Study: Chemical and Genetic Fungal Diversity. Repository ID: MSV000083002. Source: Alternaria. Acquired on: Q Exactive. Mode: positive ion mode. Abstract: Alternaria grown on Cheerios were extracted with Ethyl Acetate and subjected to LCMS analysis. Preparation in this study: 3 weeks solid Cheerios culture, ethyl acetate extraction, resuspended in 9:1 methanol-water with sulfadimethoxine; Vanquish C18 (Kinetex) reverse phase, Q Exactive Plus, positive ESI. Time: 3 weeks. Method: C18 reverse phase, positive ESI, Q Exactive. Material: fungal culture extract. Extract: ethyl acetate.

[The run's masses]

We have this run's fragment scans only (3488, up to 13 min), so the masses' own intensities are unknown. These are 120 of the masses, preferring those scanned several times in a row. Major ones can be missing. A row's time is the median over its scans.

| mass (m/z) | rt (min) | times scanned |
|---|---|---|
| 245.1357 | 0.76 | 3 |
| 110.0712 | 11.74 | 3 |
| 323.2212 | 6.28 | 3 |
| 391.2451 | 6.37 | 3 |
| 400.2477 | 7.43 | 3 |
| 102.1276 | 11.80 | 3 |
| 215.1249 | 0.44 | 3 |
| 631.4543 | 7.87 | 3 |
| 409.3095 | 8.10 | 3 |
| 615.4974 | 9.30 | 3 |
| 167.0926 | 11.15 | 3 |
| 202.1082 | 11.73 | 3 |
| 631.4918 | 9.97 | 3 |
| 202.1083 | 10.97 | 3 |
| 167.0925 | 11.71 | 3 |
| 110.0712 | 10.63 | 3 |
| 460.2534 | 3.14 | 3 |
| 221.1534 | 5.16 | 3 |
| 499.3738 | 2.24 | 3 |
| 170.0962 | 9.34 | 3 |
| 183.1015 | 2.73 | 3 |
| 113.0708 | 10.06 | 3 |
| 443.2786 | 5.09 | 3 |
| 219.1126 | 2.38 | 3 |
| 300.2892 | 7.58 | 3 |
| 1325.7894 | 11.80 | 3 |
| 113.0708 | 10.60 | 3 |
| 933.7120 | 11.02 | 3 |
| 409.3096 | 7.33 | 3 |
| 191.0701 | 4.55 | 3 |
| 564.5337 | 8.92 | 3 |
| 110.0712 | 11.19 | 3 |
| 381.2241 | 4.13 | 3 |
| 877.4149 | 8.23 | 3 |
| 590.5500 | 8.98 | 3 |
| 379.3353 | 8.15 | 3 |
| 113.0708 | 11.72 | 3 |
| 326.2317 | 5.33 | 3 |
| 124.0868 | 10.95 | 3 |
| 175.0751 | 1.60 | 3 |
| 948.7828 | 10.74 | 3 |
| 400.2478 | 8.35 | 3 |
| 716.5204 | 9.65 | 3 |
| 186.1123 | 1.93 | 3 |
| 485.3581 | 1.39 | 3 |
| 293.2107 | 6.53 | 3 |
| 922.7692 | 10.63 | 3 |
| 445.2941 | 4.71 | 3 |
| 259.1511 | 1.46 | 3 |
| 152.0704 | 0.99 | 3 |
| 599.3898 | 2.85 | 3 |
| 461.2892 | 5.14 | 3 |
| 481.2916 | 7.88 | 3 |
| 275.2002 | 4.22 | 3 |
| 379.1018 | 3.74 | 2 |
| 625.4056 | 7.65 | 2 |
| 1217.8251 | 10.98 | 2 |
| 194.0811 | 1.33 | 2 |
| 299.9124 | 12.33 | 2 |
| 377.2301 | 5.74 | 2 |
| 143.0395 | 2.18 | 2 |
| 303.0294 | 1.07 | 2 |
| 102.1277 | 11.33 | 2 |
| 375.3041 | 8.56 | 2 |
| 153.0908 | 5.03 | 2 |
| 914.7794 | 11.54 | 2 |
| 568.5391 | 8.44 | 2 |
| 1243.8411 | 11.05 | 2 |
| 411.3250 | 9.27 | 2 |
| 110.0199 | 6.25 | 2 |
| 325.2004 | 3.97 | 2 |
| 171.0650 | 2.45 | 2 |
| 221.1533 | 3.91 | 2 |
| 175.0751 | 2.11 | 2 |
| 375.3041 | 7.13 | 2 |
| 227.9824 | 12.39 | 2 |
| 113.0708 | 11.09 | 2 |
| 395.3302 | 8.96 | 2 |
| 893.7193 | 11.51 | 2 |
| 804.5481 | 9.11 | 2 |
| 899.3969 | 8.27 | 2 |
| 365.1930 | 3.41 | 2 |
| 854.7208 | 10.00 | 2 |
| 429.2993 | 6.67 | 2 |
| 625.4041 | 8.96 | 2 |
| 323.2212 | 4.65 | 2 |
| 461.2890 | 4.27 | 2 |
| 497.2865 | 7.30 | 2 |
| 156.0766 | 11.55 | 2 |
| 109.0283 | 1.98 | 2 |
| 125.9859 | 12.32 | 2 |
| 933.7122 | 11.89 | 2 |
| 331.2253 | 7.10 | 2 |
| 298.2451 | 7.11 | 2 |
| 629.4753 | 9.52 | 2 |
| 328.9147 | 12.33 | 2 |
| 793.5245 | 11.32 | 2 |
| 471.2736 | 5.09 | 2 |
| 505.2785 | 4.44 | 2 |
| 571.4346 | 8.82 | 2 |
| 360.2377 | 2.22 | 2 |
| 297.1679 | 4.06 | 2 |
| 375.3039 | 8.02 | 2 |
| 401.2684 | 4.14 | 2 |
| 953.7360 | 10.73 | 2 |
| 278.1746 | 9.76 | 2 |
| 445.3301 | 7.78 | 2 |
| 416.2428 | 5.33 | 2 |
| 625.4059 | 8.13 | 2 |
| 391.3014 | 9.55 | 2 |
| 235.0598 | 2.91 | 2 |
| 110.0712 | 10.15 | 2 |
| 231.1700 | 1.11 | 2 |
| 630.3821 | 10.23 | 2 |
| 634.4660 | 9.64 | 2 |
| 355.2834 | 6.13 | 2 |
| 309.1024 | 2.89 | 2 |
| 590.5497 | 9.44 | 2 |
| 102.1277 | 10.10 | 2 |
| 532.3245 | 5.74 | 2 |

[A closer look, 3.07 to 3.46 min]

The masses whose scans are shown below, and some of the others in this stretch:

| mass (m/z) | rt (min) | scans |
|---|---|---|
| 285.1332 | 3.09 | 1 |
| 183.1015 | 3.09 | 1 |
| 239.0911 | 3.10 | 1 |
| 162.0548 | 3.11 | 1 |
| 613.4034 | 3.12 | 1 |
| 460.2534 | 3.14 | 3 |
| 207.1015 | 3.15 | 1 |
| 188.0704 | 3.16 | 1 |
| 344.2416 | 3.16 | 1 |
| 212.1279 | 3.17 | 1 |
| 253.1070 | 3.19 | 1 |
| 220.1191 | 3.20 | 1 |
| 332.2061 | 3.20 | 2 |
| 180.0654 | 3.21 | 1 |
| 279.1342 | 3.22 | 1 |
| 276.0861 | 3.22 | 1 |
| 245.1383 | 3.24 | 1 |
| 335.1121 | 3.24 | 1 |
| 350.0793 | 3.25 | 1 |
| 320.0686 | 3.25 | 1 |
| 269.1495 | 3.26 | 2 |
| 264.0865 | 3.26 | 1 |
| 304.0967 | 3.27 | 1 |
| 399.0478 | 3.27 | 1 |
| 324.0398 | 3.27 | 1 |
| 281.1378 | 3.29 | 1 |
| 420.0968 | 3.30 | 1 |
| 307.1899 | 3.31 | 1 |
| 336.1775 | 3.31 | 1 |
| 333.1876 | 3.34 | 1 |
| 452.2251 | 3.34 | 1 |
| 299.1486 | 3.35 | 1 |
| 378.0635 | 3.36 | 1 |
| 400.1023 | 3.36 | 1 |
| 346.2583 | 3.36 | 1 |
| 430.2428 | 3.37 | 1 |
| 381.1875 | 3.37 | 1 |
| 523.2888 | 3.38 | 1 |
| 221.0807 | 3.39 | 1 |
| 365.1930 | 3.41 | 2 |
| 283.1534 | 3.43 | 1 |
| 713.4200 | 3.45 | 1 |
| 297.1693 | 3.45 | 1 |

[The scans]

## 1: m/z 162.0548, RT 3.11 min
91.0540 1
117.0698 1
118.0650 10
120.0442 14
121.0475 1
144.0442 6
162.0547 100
Composition C9H8NO2+; not identified further. Estimated probability 1.00.
Peaks:
  162.0547 precursor
  144.0442 C9H6NO+ (H2O lost)
  120.0442 C7H6NO+ (C2H2O lost)
  118.0650 C8H8N+ (CO2 lost)

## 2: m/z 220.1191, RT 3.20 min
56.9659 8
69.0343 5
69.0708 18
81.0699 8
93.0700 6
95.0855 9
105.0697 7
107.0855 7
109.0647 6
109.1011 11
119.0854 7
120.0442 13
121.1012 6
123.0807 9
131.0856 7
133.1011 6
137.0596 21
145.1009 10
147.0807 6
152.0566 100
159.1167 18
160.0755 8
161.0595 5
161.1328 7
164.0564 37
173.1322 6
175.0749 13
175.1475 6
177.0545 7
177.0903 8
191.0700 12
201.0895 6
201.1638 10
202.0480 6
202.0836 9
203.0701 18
Likely formula C10H13N5O ([M+H]+, ion C10H14N5O+). A better scan would help confirm this. Estimated probability 0.92.
Structure candidates for C10H13N5O [M+H]+, most likely first:
  8-oxo-isopentenyladenine, CC(C)=CCNc1ncnc2[nH]c(=O)[nH]c12, p=38%
  6-(3-methylbut-2-enylimino)-3,5-dihydropurin-2-one, CC(C)=CCN=C1NC(=O)NC2=NC=NC21, p=16%
  none of these, p=46%
Peaks:
  164.0564 C6H6N5O+ (C4H8 lost)
  152.0566 C5H6N5O+ (C5H8 lost)
  120.0442 C7H6NO+
  109.0647 C7H9O+
  95.0855 C7H11+
  93.0700 C7H9+
  81.0699 C6H9+
  69.0708 C5H9+
  69.0343 C4H5O+

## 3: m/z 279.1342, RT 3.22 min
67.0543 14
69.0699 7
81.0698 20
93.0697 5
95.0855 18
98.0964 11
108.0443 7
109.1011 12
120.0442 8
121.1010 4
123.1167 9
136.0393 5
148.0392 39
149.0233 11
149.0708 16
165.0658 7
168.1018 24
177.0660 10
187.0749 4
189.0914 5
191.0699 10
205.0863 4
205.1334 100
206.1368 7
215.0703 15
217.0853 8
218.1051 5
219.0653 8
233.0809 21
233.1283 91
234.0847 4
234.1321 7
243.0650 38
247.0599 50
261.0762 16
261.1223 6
Tentative composition C14H19N2O4+. Estimated probability 0.69.
Peaks:
  261.1223 C14H17N2O3+ (H2O lost)
  233.1283 C13H17N2O2+ (CH2O2 lost)
  233.0809 C13H13O4+ (CH6N2 lost)
  219.0653 C12H11O4+ (C2H8N2 lost)
  217.0853 C13H13O3+ (CH6N2O lost)
  215.0703 C13H11O3+
  205.1334 C12H17N2O+ (C2H2O3 lost)
  205.0863 C12H13O3+ (C2H6N2O lost)
  191.0699 C11H11O3+ (C3H8N2O lost)
  189.0914 C12H13O2+ (C2H6N2O2 lost)
  187.0749 C12H11O2+ (C2H8N2O2 lost)
  177.0660 C9H9N2O2+
  168.1018 C9H14NO2+
  165.0658 C8H9N2O2+
  149.0708 C8H9N2O+
  149.0233 C8H5O3+
  148.0392 C8H6NO2+
  136.0393 C7H6NO2+
  123.1167 C9H15+
  120.0442 C7H6NO+
  109.1011 C8H13+
  108.0443 C6H6NO+
  98.0964 C6H12N+
  95.0855 C7H11+
  93.0697 C7H9+
  81.0698 C6H9+
  69.0699 C5H9+
  67.0543 C5H7+

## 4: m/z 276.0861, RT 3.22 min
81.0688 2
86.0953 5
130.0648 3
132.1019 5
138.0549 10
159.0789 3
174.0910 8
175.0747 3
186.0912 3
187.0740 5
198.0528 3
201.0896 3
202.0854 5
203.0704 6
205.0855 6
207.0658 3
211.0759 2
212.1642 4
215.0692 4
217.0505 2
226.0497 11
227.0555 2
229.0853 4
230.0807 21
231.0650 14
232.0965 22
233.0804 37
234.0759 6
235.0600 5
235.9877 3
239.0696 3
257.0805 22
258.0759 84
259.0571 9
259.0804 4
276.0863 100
Composition C14H14NO5+; not identified further. Estimated probability 0.99.
Peaks:
  276.0863 precursor
  258.0759 C14H12NO4+ (H2O lost)
  235.0600 C12H11O5+ (C2H3N lost)
  234.0759 C12H12NO4+ (C2H2O lost)
  233.0804 C13H13O4+ (HNCO lost)
  232.0965 C13H14NO3+ (CO2 lost)
  231.0650 C13H11O4+ (CH3NO lost)
  230.0807 C13H12NO3+ (CH2O2 lost)
  226.0497 C13H8NO3+
  215.0692 C13H11O3+ (CH3NO2 lost)
  205.0855 C12H13O3+ (C2HNO2 lost)
  203.0704 C12H11O3+ (C2H3NO2 lost)
  202.0854 C12H12NO2+ (C2H2O3 lost)
  174.0910 C11H12NO+
  138.0549 C7H8NO2+
  130.0648 C9H8N+

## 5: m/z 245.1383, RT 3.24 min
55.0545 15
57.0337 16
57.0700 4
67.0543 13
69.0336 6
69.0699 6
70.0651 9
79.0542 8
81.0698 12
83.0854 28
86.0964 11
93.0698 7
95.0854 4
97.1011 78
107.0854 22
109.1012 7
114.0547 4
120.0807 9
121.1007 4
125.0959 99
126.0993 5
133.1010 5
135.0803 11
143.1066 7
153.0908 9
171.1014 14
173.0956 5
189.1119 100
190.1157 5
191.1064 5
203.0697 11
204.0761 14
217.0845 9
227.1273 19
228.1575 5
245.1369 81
Precursor loses H2O to 227.1273, C6H10O5 to 83.0854. By mass alone: 171.1014 C9H15O3+, 153.0908 C9H13O2+, 143.1066 C8H15O2+, 125.0959 C8H13O+, 120.0807 C8H10N+, 109.1012 C8H13+, 107.0854 C8H11+, 97.1011 C7H13+, 93.0698 C7H9+, 86.0964 C5H12N+, 83.0854 C6H11+, 81.0698 C6H9+, 79.0542 C6H7+, 70.0651 C4H8N+, 69.0699 C5H9+, 69.0336 C4H5O+, 67.0543 C5H7+, 57.0337 C3H5O+, 55.0545 C4H7+.

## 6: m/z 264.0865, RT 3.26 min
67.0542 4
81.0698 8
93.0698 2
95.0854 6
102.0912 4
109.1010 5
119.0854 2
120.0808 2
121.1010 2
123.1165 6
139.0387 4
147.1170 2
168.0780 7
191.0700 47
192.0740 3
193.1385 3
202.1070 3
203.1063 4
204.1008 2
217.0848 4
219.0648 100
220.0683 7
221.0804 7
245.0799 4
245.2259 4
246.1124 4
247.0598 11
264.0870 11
Tentative composition C13H14NO5+. Estimated probability 0.76.
Peaks:
  264.0870 precursor
  247.0598 C13H11O5+ (NH3 lost)
  221.0804 C12H13O4+ (HNCO lost)
  219.0648 C12H11O4+ (CH3NO lost)
  191.0700 C11H11O3+ (C2H3NO2 lost)
  95.0854 C7H11+
  81.0698 C6H9+
  67.0542 C5H7+

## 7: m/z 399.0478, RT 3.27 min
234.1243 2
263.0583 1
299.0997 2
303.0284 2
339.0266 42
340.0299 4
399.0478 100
Likely formula C15H18Cl2N2O5 ([M+Na]+, ion C15H18Cl2N2NaO5+). Another ion of the same compound would help confirm this. Estimated probability 0.75.
Peaks:
  399.0478 precursor
  339.0266 C13H14Cl2N2NaO3+ (C2H4O2 lost)
  299.0997 C14H16N2NaO4+ (CH2Cl2O lost)

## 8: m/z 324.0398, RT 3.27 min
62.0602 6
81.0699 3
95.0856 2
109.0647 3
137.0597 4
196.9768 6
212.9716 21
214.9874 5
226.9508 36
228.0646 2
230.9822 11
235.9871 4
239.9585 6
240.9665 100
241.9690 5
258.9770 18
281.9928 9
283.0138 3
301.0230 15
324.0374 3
Formula candidates: C12H16Cl2NO5+ 0.18. By mass alone: 62.0602 C2H8NO+.

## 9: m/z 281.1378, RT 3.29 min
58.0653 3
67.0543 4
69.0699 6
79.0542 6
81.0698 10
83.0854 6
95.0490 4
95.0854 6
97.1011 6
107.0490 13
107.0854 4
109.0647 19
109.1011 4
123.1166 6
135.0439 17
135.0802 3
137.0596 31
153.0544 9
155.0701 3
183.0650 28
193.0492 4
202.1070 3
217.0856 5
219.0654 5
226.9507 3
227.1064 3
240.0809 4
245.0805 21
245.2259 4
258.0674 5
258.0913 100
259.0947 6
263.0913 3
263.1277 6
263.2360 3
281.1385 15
Composition C15H21O5+; not identified further.

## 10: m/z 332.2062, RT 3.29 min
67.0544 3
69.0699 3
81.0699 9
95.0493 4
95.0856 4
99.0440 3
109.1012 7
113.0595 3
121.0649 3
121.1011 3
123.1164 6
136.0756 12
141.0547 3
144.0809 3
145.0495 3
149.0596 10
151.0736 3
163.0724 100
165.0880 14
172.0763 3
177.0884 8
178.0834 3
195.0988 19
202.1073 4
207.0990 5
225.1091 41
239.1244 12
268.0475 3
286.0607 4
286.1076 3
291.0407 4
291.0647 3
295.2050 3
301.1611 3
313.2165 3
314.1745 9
Composition C16H30NO6+; not identified further. A better scan would help confirm this. Some main peaks are unassigned, so the spectrum may be mixed.

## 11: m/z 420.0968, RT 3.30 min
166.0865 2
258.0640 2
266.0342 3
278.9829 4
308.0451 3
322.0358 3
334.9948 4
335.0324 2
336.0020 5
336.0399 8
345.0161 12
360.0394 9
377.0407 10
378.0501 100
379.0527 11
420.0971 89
Probably not a sample metabolite as such: iron adduct ion, FeC18H24N2O6+. Estimated probability 0.83.

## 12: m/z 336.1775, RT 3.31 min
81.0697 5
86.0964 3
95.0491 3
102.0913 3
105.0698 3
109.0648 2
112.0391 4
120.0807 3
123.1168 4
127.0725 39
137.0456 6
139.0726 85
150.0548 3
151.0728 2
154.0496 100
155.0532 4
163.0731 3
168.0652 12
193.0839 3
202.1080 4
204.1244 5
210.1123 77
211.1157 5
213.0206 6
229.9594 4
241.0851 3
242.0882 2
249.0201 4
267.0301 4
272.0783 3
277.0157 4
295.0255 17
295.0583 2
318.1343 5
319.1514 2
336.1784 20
Composition C16H27NNaO5+; not identified further. Another ion of the same compound would help confirm this. Estimated probability 0.92.
Peaks:
  336.1784 precursor
  210.1123 C11H16NO3+
  168.0652 C8H10NO3+
  154.0496 C7H8NO3+
  139.0726 C6H12NaO2+
  127.0725 C5H12NaO2+
  123.1168 C9H15+
  112.0391 C5H6NO2+
  81.0697 C6H9+

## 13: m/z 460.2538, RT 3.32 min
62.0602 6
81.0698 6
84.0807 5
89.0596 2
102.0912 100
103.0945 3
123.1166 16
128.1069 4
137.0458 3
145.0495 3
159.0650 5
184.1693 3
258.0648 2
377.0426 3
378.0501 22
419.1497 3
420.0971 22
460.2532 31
Likely formula C22H37NO9 ([M+H]+, ion C22H38NO9+). A better scan would help confirm this. Estimated probability 0.73.
Structure candidates for C22H37NO9 [M+H]+, most likely first:
  COC(=O)CCC(=O)OCCOC(=O)CCC(=O)OCCN1C(C)(C)CC(O)CC1(C)C (in silico), p=13%
  none of these, p=87%
Peaks:
  460.2532 precursor
  159.0650 C7H11O4+
  123.1166 C9H15+
  102.0912 C5H12NO+
  84.0807 C5H10N+
  81.0698 C6H9+
  62.0602 C2H8NO+

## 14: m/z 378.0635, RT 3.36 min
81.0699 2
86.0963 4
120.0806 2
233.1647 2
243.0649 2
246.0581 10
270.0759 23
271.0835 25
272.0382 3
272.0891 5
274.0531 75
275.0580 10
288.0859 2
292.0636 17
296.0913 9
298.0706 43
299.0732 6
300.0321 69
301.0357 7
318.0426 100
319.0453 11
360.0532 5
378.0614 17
Tentative composition C17H16NO7S+. Estimated probability 0.56.
Peaks:
  378.0614 precursor
  360.0532 C17H14NO6S+ (H2O lost)
  318.0426 C15H12NO5S+ (C2H4O2 lost)
  300.0321 C15H10NO4S+ (C2H6O3 lost)
  298.0706 C16H12NO5+ (CH4O2S lost)
  296.0913 C17H14NO4+ (H2O3S lost)
  292.0636 C14H14NO4S+ (C3H2O3 lost)
  274.0531 C14H12NO3S+
  271.0835 C15H13NO4+•
  270.0759 C15H12NO4+
  246.0581 C13H12NO2S+

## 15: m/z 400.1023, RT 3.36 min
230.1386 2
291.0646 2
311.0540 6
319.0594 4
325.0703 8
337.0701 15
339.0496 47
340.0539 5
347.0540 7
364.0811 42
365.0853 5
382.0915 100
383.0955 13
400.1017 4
Likely formula C20H17NO8 ([M+H]+, ion C20H18NO8+). Estimated probability 0.95.
Peaks:
  400.1017 precursor
  382.0915 C20H16NO7+ (H2O lost)
  364.0811 C20H14NO6+ (2 H2O lost)
  347.0540 C20H11O6+ (2 H2O + NH3 lost)
  339.0496 C18H11O7+ (C2H7NO lost)
  337.0701 C19H13O6+ (CH5NO2 lost)
  325.0703 C18H13O6+ (C2H5NO2 lost)
  319.0594 C19H11O5+
  311.0540 C17H11O6+ (C3H7NO2 lost)

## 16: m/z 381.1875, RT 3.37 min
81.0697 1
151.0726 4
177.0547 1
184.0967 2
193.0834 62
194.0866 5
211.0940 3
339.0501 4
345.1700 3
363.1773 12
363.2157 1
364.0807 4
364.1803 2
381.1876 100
Composition C18H30NaO7+; not identified further. Estimated probability 0.92.
Peaks:
  381.1876 precursor
  363.1773 C18H28NaO6+ (H2O lost)
  211.0940 C9H16NaO4+
  193.0834 C9H14NaO3+
  151.0726 C7H12NaO2+

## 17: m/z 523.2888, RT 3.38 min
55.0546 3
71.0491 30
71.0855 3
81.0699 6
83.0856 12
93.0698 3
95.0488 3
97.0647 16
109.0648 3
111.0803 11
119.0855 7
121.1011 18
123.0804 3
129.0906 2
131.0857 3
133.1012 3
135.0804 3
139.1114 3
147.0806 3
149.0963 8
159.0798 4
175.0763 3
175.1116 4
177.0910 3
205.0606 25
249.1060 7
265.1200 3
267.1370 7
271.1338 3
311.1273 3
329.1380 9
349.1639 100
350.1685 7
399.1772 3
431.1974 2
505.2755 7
By mass alone: 149.0963 C10H13O+, 119.0855 C9H11+, 111.0803 C7H11O+, 97.0647 C6H9O+, 83.0856 C6H11+, 81.0699 C6H9+, 71.0491 C4H7O+.

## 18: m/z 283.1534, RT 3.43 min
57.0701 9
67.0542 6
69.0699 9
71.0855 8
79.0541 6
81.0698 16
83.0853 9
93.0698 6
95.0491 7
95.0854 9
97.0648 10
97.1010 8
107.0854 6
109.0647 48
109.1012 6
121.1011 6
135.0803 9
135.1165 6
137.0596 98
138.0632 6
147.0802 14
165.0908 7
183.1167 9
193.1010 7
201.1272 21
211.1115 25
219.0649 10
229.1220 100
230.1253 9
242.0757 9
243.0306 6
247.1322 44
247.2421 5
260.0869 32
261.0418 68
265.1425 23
Likely formula C15H22O5 ([M+H]+, ion C15H23O5+). Estimated probability 0.90.
Peaks:
  265.1425 C15H21O4+ (H2O lost)
  247.1322 C15H19O3+ (2 H2O lost)
  229.1220 C15H17O2+ (3 H2O lost)
  211.1115 C15H15O+
  201.1272 C14H17O+
  193.1010 C15H13+
  183.1167 C14H15+
  165.0908 C10H13O2+
  147.0802 C10H11O+
  137.0596 C8H9O2+
  135.1165 C10H15+
  135.0803 C9H11O+
  109.1012 C8H13+
  109.0647 C7H9O+
  107.0854 C8H11+
  97.1010 C7H13+
  97.0648 C6H9O+
  95.0854 C7H11+
  95.0491 C6H7O+
  93.0698 C7H9+
  83.0853 C6H11+
  81.0698 C6H9+
  79.0541 C6H7+
  71.0855 C5H11+
  69.0699 C5H9+
  67.0542 C5H7+
  57.0701 C4H9+

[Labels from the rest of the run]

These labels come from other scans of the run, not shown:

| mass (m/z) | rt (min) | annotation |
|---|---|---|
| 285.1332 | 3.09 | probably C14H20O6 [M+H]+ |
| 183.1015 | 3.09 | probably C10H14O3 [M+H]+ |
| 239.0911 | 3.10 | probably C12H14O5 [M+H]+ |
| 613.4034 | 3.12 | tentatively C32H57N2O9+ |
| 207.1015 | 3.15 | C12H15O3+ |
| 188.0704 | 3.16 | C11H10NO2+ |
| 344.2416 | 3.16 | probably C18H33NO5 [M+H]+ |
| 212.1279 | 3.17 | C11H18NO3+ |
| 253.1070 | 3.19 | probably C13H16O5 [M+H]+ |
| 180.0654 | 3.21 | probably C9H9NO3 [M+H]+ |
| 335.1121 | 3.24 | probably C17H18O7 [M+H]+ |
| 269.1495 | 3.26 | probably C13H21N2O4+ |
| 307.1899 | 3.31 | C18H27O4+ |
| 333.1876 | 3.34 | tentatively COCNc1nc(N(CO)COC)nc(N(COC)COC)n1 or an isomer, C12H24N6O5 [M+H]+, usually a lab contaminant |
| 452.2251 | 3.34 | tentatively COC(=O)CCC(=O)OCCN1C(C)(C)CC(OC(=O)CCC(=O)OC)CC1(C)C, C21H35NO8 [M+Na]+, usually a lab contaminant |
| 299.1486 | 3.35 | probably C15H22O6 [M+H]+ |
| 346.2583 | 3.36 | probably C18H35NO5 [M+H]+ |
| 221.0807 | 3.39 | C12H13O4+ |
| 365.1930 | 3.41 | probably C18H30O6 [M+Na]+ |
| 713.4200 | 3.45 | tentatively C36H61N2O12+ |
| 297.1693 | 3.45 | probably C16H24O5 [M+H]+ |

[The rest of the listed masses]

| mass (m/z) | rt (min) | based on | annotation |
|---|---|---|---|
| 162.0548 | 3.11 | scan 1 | C9H8NO2+ |
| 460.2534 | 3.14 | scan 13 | probably C22H37NO9 [M+H]+ |
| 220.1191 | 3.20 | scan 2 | probably C10H13N5O [M+H]+ |
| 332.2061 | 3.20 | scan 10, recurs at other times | probably C16H30NO6+ (the spectrum may be mixed) (perhaps background, or a peak's tail) |
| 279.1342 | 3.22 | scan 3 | tentatively C14H19N2O4+ |
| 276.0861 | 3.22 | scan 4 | C14H14NO5+ |
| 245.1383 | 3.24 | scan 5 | unlabelled |
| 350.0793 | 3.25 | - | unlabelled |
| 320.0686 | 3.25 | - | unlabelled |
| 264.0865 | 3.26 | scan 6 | tentatively C13H14NO5+ |
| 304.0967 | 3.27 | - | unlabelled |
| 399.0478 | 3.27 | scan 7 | probably C15H18Cl2N2O5 [M+Na]+ |
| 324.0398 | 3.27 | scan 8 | unlabelled |
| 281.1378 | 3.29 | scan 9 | probably C15H21O5+ |
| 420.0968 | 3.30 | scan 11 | probably an iron adduct ion |
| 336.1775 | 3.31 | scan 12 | probably C16H27NNaO5+ |
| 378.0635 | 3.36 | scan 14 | tentatively C17H16NO7S+ |
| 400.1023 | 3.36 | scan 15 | probably C20H17NO8 [M+H]+ |
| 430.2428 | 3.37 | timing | probably [M+H]+ of the molecule that gives 452.2251 (C21H35NO8), usually a lab contaminant |
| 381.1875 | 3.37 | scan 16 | C18H30NaO7+ |
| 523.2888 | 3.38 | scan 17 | unlabelled |
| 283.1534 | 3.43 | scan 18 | probably C15H22O5 [M+H]+ |

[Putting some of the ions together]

- At 3.34 min, 2 masses probably come from one molecule, tentatively COC(=O)CCC(=O)OCCN1C(C)(C)CC(OC(=O)CCC(=O)OC)CC1(C)C (C21H35NO8), usually a lab contaminant: 452.2251 [M+Na]+ and 430.2428 [M+H]+.